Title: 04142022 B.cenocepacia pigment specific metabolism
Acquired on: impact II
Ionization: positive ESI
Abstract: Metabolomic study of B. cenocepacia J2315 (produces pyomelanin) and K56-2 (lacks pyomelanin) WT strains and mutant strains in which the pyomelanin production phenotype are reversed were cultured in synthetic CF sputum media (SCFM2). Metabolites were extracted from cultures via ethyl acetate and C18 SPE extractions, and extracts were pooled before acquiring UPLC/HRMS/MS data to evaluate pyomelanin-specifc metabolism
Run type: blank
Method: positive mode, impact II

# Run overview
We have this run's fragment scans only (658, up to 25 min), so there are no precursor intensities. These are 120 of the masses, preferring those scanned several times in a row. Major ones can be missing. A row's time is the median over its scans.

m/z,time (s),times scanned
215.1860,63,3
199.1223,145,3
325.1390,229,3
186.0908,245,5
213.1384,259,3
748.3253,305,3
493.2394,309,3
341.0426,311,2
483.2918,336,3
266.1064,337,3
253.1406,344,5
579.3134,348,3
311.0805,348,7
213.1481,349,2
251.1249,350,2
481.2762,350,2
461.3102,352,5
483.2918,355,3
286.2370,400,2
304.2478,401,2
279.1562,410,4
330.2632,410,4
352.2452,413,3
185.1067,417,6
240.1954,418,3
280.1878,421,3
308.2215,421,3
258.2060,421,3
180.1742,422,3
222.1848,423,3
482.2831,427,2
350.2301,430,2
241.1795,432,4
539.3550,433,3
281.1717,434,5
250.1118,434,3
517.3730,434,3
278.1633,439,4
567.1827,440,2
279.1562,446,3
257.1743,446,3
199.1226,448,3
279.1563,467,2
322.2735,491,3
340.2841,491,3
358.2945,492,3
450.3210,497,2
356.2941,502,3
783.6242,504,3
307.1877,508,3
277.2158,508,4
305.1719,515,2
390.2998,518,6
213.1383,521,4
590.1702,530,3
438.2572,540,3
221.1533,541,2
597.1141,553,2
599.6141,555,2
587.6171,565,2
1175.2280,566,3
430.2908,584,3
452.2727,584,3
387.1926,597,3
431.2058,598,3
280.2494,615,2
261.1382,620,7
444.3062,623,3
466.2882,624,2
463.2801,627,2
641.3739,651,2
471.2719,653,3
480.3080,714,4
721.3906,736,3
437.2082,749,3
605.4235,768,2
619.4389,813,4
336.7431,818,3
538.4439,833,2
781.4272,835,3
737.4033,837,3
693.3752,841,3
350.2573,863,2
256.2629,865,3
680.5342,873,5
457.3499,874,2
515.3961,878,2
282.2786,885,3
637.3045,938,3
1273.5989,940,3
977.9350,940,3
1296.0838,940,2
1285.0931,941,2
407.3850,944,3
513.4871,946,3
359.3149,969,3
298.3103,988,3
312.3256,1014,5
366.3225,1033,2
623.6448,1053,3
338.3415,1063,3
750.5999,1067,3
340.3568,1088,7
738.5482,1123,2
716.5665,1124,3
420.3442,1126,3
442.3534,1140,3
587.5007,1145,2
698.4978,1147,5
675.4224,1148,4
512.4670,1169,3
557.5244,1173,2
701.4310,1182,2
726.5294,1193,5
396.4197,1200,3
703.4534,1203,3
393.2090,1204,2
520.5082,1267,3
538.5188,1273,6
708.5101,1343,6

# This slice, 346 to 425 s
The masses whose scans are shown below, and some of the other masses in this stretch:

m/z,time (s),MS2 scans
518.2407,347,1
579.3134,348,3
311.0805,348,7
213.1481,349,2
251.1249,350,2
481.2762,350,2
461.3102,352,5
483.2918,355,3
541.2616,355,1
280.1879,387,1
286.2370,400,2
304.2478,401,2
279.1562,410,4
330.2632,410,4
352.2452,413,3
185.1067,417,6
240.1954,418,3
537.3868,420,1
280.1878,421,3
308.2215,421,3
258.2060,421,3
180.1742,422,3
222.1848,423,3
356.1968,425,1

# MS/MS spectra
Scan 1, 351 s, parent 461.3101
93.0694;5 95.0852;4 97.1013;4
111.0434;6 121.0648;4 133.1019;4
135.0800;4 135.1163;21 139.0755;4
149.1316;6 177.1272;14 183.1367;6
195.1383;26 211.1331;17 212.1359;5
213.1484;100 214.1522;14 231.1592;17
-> Ion formula C24H45O8+; adduct and structure open. Confidence 1.00.
Assigned peaks: 93.0694 = C7H9+; 111.0434 = C6H7O2+; 135.0800 = C9H11O+; 135.1163 = C10H15+; 149.1316 = C11H17+; 177.1272 = C12H17O+; 183.1367 = C11H19O2+; 213.1484 = C12H21O3+

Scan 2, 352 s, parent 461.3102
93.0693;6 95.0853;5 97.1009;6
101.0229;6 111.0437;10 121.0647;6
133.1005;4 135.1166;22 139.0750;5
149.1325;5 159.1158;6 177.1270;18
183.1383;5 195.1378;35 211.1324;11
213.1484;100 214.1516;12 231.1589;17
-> Ion formula C24H45O8+; adduct and structure open. Confidence 1.00.
Assigned peaks: 93.0693 = C7H9+; 95.0853 = C7H11+; 97.1009 = C7H13+; 101.0229 = C4H5O3+; 111.0437 = C6H7O2+; 121.0647 = C8H9O+; 133.1005 = C10H13+; 135.1166 = C10H15+; 139.0750 = C8H11O2+; 149.1325 = C11H17+; 159.1158 = C12H15+; 177.1270 = C12H17O+; 195.1378 = C12H19O2+; 211.1324 = C12H19O3+; 213.1484 = C12H21O3+; 231.1589 = C12H23O4+

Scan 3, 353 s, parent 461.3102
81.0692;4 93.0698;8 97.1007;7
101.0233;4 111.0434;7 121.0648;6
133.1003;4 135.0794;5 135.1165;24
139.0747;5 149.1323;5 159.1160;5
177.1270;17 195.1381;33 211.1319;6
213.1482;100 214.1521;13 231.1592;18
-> Ion formula C24H45O8+; adduct and structure open. Confidence 1.00.
Assigned peaks: 81.0692 = C6H9+; 93.0698 = C7H9+; 97.1007 = C7H13+; 101.0233 = C4H5O3+; 111.0434 = C6H7O2+; 121.0648 = C8H9O+; 133.1003 = C10H13+; 135.0794 = C9H11O+; 135.1165 = C10H15+; 139.0747 = C8H11O2+; 149.1323 = C11H17+; 159.1160 = C12H15+; 177.1270 = C12H17O+; 195.1381 = C12H19O2+; 211.1319 = C12H19O3+; 213.1482 = C12H21O3+

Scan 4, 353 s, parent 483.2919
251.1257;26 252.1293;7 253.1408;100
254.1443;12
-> Ion formula C24H44NaO8+; adduct and structure open. Confidence 0.97.
Assigned peaks: 251.1257 = C14H19O4+; 253.1408 = C12H22NaO4+

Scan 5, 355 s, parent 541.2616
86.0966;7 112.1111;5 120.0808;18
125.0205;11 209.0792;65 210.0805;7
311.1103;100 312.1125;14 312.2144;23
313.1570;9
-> Small ions: 120.0808 C8H10N+, 112.1111 C7H14N+, 86.0966 C5H12N+. Often a marker: 120.0808 (phenylalanine immonium); isomers are possible.

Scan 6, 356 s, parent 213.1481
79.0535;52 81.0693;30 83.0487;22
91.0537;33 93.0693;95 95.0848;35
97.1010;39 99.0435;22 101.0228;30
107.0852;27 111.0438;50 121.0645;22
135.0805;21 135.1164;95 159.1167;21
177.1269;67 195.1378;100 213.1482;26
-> Ion formula C12H21O3+; adduct and structure open. Confidence 1.00.
Assigned peaks: 79.0535 = C6H7+; 81.0693 = C6H9+; 83.0487 = C5H7O+; 91.0537 = C7H7+; 93.0693 = C7H9+; 95.0848 = C7H11+; 97.1010 = C7H13+; 99.0435 = C5H7O2+; 101.0228 = C4H5O3+; 107.0852 = C8H11+; 111.0438 = C6H7O2+; 135.0805 = C9H11O+; 135.1164 = C10H15+ (C2H6O3 lost); 159.1167 = C12H15+ (3 H2O lost); 177.1269 = C12H17O+ (2 H2O lost); 195.1378 = C12H19O2+ (H2O lost); 213.1482 = precursor

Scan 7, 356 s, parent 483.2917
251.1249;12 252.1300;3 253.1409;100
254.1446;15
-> Ion formula C24H44NaO8+; adduct and structure open. Confidence 0.97.
Assigned peaks: 251.1249 = C12H20NaO4+; 253.1409 = C12H22NaO4+

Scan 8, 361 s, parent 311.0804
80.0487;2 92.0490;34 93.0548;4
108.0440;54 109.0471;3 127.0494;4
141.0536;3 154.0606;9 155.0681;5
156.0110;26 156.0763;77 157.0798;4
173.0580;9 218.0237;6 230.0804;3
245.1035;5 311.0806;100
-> [M+H]+ of Sulfadimethoxine (C12H14N4O4S); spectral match. COc1cc(NS(=O)(=O)c2ccc(N)cc2)nc(OC)n1 Could also be Sulfadoxine (COc1ncnc(NS(=O)(=O)c2ccc(N)cc2)c1OC).
Assigned peaks: 80.0487 = C5H6N+; 92.0490 = C6H6N+; 108.0440 = C6H6NO+; 127.0494 = C5H7N2O2+; 141.0536 = C7H9O3+; 154.0606 = C6H8N3O2+; 156.0110 = C6H6NO2S+; 156.0763 = C6H10N3O2+; 311.0806 = precursor

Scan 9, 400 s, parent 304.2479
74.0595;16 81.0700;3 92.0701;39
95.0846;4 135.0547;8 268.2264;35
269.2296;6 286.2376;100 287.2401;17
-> Ion C16H34NO4+, likely [M+H]+ of C16H33NO4; structure open. Confidence 0.97.
Assigned peaks: 74.0595 = C3H8NO+; 92.0701 = C3H10NO2+; 95.0846 = C7H11+; 268.2264 = C16H30NO2+ (2 H2O lost); 286.2376 = C16H32NO3+ (H2O lost)

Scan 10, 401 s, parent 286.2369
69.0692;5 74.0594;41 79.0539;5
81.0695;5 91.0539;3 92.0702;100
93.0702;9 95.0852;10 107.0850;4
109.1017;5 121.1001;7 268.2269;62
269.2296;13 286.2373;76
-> Elutes with scan 9, and together they fit one molecule, C16H33NO4, as [M+H]+ there and [M+H-H2O]+ here. So this ion is probably C16H32NO3+.
Assigned peaks: 69.0692 = C5H9+; 74.0594 = C3H8NO+; 79.0539 = C6H7+; 81.0695 = C6H9+; 91.0539 = C7H7+; 92.0702 = C3H10NO2+; 93.0702 = C7H9+; 95.0852 = C7H11+; 107.0850 = C8H11+; 121.1001 = C9H13+; 268.2269 = C16H30NO2+ (H2O lost); 286.2373 = precursor

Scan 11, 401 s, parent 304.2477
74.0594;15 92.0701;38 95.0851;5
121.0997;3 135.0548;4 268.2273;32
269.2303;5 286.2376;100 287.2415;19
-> Ion C16H34NO4+, likely [M+H]+ of C16H33NO4; structure open. Confidence 0.97.
Assigned peaks: 74.0594 = C3H8NO+; 92.0701 = C3H10NO2+; 95.0851 = C7H11+; 286.2376 = C16H32NO3+ (H2O lost)

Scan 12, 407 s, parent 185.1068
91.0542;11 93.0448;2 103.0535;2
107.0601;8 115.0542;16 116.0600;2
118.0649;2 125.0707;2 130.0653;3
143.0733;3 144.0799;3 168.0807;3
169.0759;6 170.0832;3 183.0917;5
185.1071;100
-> Ion C12H13N2+, likely [M+H]+ of C12H12N2; structure open. Confidence 0.98.
Ranked candidates for C12H12N2 [M+H]+: 2-benzyl-5-methylpyrazine, Cc1cnc(Cc2ccccc2)cn1: 0.20; 2-benzyl-3-methylpyrazine, Cc1nccnc1Cc1ccccc1: 0.16; 2-benzyl-6-methylpyrazine, Cc1cncc(Cc2ccccc2)n1: 0.03; other: 0.61
Assigned peaks: 91.0542 = C7H7+ (C5H6N2 lost); 93.0448 = C5H5N2+ (C7H8 lost); 103.0535 = C8H7+ (C4H6N2 lost); 107.0601 = C6H7N2+ (C6H6 lost); 115.0542 = C9H7+ (C3H6N2 lost); 118.0649 = C8H8N+ (C4H5N lost); 130.0653 = C9H8N+ (C3H5N lost); 143.0733 = C10H9N+•; 144.0799 = C10H10N+ (C2H3N lost); 168.0807 = C12H10N+ (NH3 lost); 169.0759 = C11H9N2+ (CH4 lost); 170.0832 = C11H10N2+•; 185.1071 = precursor

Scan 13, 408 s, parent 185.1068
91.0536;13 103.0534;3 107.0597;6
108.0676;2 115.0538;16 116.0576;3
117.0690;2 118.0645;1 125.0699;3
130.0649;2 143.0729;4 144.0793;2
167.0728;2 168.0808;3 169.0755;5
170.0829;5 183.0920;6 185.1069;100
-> Ion C12H13N2+, likely [M+H]+ of C12H12N2; structure open. Confidence 0.97.
Ranked candidates for C12H12N2 [M+H]+: 2-benzyl-5-methylpyrazine, Cc1cnc(Cc2ccccc2)cn1: 0.20; 2-benzyl-3-methylpyrazine, Cc1nccnc1Cc1ccccc1: 0.16; 2-benzyl-6-methylpyrazine, Cc1cncc(Cc2ccccc2)n1: 0.03; other: 0.61
Assigned peaks: 91.0536 = C7H7+ (C5H6N2 lost); 103.0534 = C8H7+ (C4H6N2 lost); 107.0597 = C6H7N2+ (C6H6 lost); 108.0676 = C6H8N2+•; 115.0538 = C9H7+ (C3H6N2 lost); 117.0690 = C9H9+ (C3H4N2 lost); 118.0645 = C8H8N+ (C4H5N lost); 130.0649 = C9H8N+ (C3H5N lost); 143.0729 = C10H9N+•; 144.0793 = C10H10N+ (C2H3N lost); 167.0728 = C12H9N+•; 168.0808 = C12H10N+ (NH3 lost); 169.0755 = C11H9N2+ (CH4 lost); 170.0829 = C11H10N2+•; 185.1069 = precursor

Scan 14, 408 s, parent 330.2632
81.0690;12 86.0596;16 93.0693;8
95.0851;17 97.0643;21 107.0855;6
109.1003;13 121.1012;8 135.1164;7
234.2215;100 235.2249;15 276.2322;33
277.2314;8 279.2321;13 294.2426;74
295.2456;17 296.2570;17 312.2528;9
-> Ion formula C18H36NO4+; adduct and structure open. Confidence 1.00.
Assigned peaks: 81.0690 = C6H9+; 86.0596 = C4H8NO+; 93.0693 = C7H9+; 95.0851 = C7H11+; 97.0643 = C6H9O+; 107.0855 = C8H11+; 109.1003 = C8H13+; 121.1012 = C9H13+; 135.1164 = C10H15+; 234.2215 = C16H28N+; 294.2426 = C18H32NO2+ (2 H2O lost); 312.2528 = C18H34NO3+ (H2O lost)

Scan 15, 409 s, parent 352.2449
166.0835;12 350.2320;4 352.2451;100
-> Ion formula C18H35NNaO4+; adduct and structure open. Another ion of the same compound would help confirm this. Confidence 0.98.
Assigned peaks: 166.0835 = C7H13NNaO2+; 352.2451 = precursor

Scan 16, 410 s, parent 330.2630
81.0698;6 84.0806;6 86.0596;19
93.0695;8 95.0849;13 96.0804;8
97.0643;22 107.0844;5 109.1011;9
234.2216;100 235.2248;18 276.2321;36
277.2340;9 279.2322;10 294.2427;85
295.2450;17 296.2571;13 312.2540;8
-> Ion formula C18H36NO4+; adduct and structure open. Confidence 1.00.
Assigned peaks: 81.0698 = C6H9+; 84.0806 = C5H10N+; 86.0596 = C4H8NO+; 93.0695 = C7H9+; 95.0849 = C7H11+; 96.0804 = C6H10N+; 97.0643 = C6H9O+; 107.0844 = C8H11+; 109.1011 = C8H13+; 234.2216 = C16H28N+; 276.2321 = C18H30NO+ (3 H2O lost); 294.2427 = C18H32NO2+ (2 H2O lost)

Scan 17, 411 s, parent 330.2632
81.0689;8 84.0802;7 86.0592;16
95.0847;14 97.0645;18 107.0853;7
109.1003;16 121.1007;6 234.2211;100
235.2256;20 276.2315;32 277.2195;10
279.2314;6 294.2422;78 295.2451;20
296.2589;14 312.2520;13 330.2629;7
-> Ion formula C18H36NO4+; adduct and structure open. Confidence 1.00.
Assigned peaks: 81.0689 = C6H9+; 84.0802 = C5H10N+; 86.0592 = C4H8NO+; 95.0847 = C7H11+; 97.0645 = C6H9O+; 107.0853 = C8H11+; 109.1003 = C8H13+; 121.1007 = C9H13+; 234.2211 = C16H28N+; 276.2315 = C18H30NO+ (3 H2O lost); 294.2422 = C18H32NO2+ (2 H2O lost); 312.2520 = C18H34NO3+ (H2O lost); 330.2629 = precursor

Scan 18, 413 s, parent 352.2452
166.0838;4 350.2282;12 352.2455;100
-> Ion formula probably C18H35NNaO4+.

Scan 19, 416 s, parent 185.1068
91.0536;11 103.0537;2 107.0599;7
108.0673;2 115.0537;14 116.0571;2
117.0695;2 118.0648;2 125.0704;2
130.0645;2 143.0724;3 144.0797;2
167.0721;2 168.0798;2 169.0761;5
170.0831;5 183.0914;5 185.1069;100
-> Ion C12H13N2+, likely [M+H]+ of C12H12N2; structure open. Confidence 0.97.
Ranked candidates for C12H12N2 [M+H]+: 2-benzyl-5-methylpyrazine, Cc1cnc(Cc2ccccc2)cn1: 0.20; 2-benzyl-3-methylpyrazine, Cc1nccnc1Cc1ccccc1: 0.16; 2-benzyl-6-methylpyrazine, Cc1cncc(Cc2ccccc2)n1: 0.03; other: 0.61
Assigned peaks: 91.0536 = C7H7+ (C5H6N2 lost); 103.0537 = C8H7+ (C4H6N2 lost); 107.0599 = C6H7N2+ (C6H6 lost); 108.0673 = C6H8N2+•; 115.0537 = C9H7+ (C3H6N2 lost); 117.0695 = C9H9+ (C3H4N2 lost); 118.0648 = C8H8N+ (C4H5N lost); 130.0645 = C9H8N+ (C3H5N lost); 143.0724 = C10H9N+•; 144.0797 = C10H10N+ (C2H3N lost); 167.0721 = C12H9N+•; 168.0798 = C12H10N+ (NH3 lost); 169.0761 = C11H9N2+ (CH4 lost); 170.0831 = C11H10N2+•; 185.1069 = precursor

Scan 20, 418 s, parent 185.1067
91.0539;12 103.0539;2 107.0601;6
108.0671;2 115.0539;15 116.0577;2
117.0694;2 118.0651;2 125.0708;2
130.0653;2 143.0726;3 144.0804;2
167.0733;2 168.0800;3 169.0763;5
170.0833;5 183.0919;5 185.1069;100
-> Ion C12H13N2+, likely [M+H]+ of C12H12N2; structure open. Confidence 0.97.
Ranked candidates for C12H12N2 [M+H]+: 2-benzyl-5-methylpyrazine, Cc1cnc(Cc2ccccc2)cn1: 0.20; 2-benzyl-3-methylpyrazine, Cc1nccnc1Cc1ccccc1: 0.16; 2-benzyl-6-methylpyrazine, Cc1cncc(Cc2ccccc2)n1: 0.03; other: 0.61
Assigned peaks: 91.0539 = C7H7+ (C5H6N2 lost); 103.0539 = C8H7+ (C4H6N2 lost); 107.0601 = C6H7N2+ (C6H6 lost); 108.0671 = C6H8N2+•; 115.0539 = C9H7+ (C3H6N2 lost); 117.0694 = C9H9+ (C3H4N2 lost); 118.0651 = C8H8N+ (C4H5N lost); 130.0653 = C9H8N+ (C3H5N lost); 143.0726 = C10H9N+•; 144.0804 = C10H10N+ (C2H3N lost); 168.0800 = C12H10N+ (NH3 lost); 170.0833 = C11H10N2+•; 185.1069 = precursor

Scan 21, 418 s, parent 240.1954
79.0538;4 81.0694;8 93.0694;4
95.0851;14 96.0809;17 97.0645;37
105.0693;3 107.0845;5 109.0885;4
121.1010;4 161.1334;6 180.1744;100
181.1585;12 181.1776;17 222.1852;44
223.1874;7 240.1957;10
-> Ion formula C14H26NO2+; adduct and structure open. Confidence 1.00.
Assigned peaks: 79.0538 = C6H7+; 81.0694 = C6H9+; 95.0851 = C7H11+; 96.0809 = C6H10N+; 97.0645 = C6H9O+; 107.0845 = C8H11+; 180.1744 = C12H22N+ (C2H4O2 lost); 181.1585 = C12H21O+ (C2H5NO lost); 222.1852 = C14H24NO+ (H2O lost); 240.1957 = precursor

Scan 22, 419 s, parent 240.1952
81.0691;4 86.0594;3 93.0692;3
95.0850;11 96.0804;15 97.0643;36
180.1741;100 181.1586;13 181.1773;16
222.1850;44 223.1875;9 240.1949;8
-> Ion formula C14H26NO2+; adduct and structure open. Confidence 1.00.
Assigned peaks: 95.0850 = C7H11+; 96.0804 = C6H10N+; 97.0643 = C6H9O+; 180.1741 = C12H22N+ (C2H4O2 lost); 181.1586 = C12H21O+ (C2H5NO lost); 222.1850 = C14H24NO+ (H2O lost); 240.1949 = precursor

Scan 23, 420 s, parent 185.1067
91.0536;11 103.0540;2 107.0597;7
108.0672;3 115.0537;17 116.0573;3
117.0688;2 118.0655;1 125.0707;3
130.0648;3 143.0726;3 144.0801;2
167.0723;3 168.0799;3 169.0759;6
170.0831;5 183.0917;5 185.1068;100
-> Ion C12H13N2+, likely [M+H]+ of C12H12N2; structure open. Confidence 0.97.
Ranked candidates for C12H12N2 [M+H]+: 2-benzyl-5-methylpyrazine, Cc1cnc(Cc2ccccc2)cn1: 0.20; 2-benzyl-3-methylpyrazine, Cc1nccnc1Cc1ccccc1: 0.16; 2-benzyl-6-methylpyrazine, Cc1cncc(Cc2ccccc2)n1: 0.03; other: 0.61
Assigned peaks: 91.0536 = C7H7+ (C5H6N2 lost); 103.0540 = C8H7+ (C4H6N2 lost); 107.0597 = C6H7N2+ (C6H6 lost); 108.0672 = C6H8N2+•; 115.0537 = C9H7+ (C3H6N2 lost); 117.0688 = C9H9+ (C3H4N2 lost); 118.0655 = C8H8N+ (C4H5N lost); 130.0648 = C9H8N+ (C3H5N lost); 143.0726 = C10H9N+•; 144.0801 = C10H10N+ (C2H3N lost); 167.0723 = C12H9N+•; 168.0799 = C12H10N+ (NH3 lost); 169.0759 = C11H9N2+ (CH4 lost); 170.0831 = C11H10N2+•; 185.1068 = precursor

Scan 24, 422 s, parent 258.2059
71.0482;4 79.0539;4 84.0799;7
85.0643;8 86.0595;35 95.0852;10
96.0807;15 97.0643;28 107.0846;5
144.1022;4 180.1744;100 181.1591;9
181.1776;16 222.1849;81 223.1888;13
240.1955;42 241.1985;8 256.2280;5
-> Lipid Cer 14:1;O2 (C14H27NO3, [M+H]+); chains and positions are not fixed. Confidence 0.93.
Assigned peaks: 84.0799 = C5H10N+; 85.0643 = C5H9O+; 86.0595 = C4H8NO+; 95.0852 = C7H11+; 96.0807 = C6H10N+; 97.0643 = C6H9O+; 107.0846 = C8H11+; 180.1744 = C12H22N+ (C2H6O3 lost); 222.1849 = C14H24NO+ (2 H2O lost); 240.1955 = C14H26NO2+ (H2O lost)

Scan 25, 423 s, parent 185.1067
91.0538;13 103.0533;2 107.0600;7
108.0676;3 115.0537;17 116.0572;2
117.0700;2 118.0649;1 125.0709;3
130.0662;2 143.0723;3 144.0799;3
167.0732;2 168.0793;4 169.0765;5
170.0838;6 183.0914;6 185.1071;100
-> Ion C12H13N2+, likely [M+H]+ of C12H12N2; structure open. Confidence 0.98.
Ranked candidates for C12H12N2 [M+H]+: 2-benzyl-5-methylpyrazine, Cc1cnc(Cc2ccccc2)cn1: 0.20; 2-benzyl-3-methylpyrazine, Cc1nccnc1Cc1ccccc1: 0.16; 2-benzyl-6-methylpyrazine, Cc1cncc(Cc2ccccc2)n1: 0.03; other: 0.61
Assigned peaks: 91.0538 = C7H7+ (C5H6N2 lost); 103.0533 = C8H7+ (C4H6N2 lost); 107.0600 = C6H7N2+ (C6H6 lost); 108.0676 = C6H8N2+•; 115.0537 = C9H7+ (C3H6N2 lost); 117.0700 = C9H9+ (C3H4N2 lost); 118.0649 = C8H8N+ (C4H5N lost); 143.0723 = C10H9N+•; 144.0799 = C10H10N+ (C2H3N lost); 167.0732 = C12H9N+•; 168.0793 = C12H10N+ (NH3 lost); 170.0838 = C11H10N2+•; 185.1071 = precursor

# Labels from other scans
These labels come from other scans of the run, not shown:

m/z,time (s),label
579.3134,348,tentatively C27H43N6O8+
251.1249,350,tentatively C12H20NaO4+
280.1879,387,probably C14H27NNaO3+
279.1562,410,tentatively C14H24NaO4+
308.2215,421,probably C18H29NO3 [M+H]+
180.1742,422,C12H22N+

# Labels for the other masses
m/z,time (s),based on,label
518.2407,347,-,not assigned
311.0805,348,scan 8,"putatively Sulfadimethoxine or an isomer, C12H14N4O4S [M+H]+, often an added standard"
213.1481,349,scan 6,C12H21O3+
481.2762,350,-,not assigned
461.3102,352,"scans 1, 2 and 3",C24H45O8+
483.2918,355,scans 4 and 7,C24H44NaO8+
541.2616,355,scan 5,not assigned
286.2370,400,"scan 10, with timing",probably [M+H-H2O]+ of the molecule that gives 304.2478 (C16H33NO4)
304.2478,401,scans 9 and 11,probably C16H33NO4 [M+H]+
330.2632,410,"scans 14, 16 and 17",C18H36NO4+
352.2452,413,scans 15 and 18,probably C18H35NNaO4+
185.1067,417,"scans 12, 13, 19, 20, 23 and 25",probably C12H12N2 [M+H]+
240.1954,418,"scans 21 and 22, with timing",probably [M+H-H2O]+ of the molecule that gives 258.2060 (Cer 14:1;O2)
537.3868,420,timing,probably [2M+Na]+ of the molecule that gives 258.2060 (Cer 14:1;O2)
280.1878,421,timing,probably [M+Na]+ of the molecule that gives 258.2060 (Cer 14:1;O2)
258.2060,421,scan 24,"Cer 14:1;O2, C14H27NO3 [M+H]+"
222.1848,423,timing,probably [M+H-2H2O]+ of the molecule that gives 258.2060 (Cer 14:1;O2)
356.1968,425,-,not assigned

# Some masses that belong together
- At 401 s, 2 masses probably come from one molecule, C16H33NO4: 304.2478 [M+H]+ and 286.2370 [M+H-H2O]+.
- At 421 s, 5 masses probably come from one molecule, Cer 14:1;O2 (C14H27NO3): 258.2060 [M+H]+, 280.1878 [M+Na]+, 240.1954 [M+H-H2O]+, 222.1848 [M+H-2H2O]+ and 537.3868 [2M+Na]+.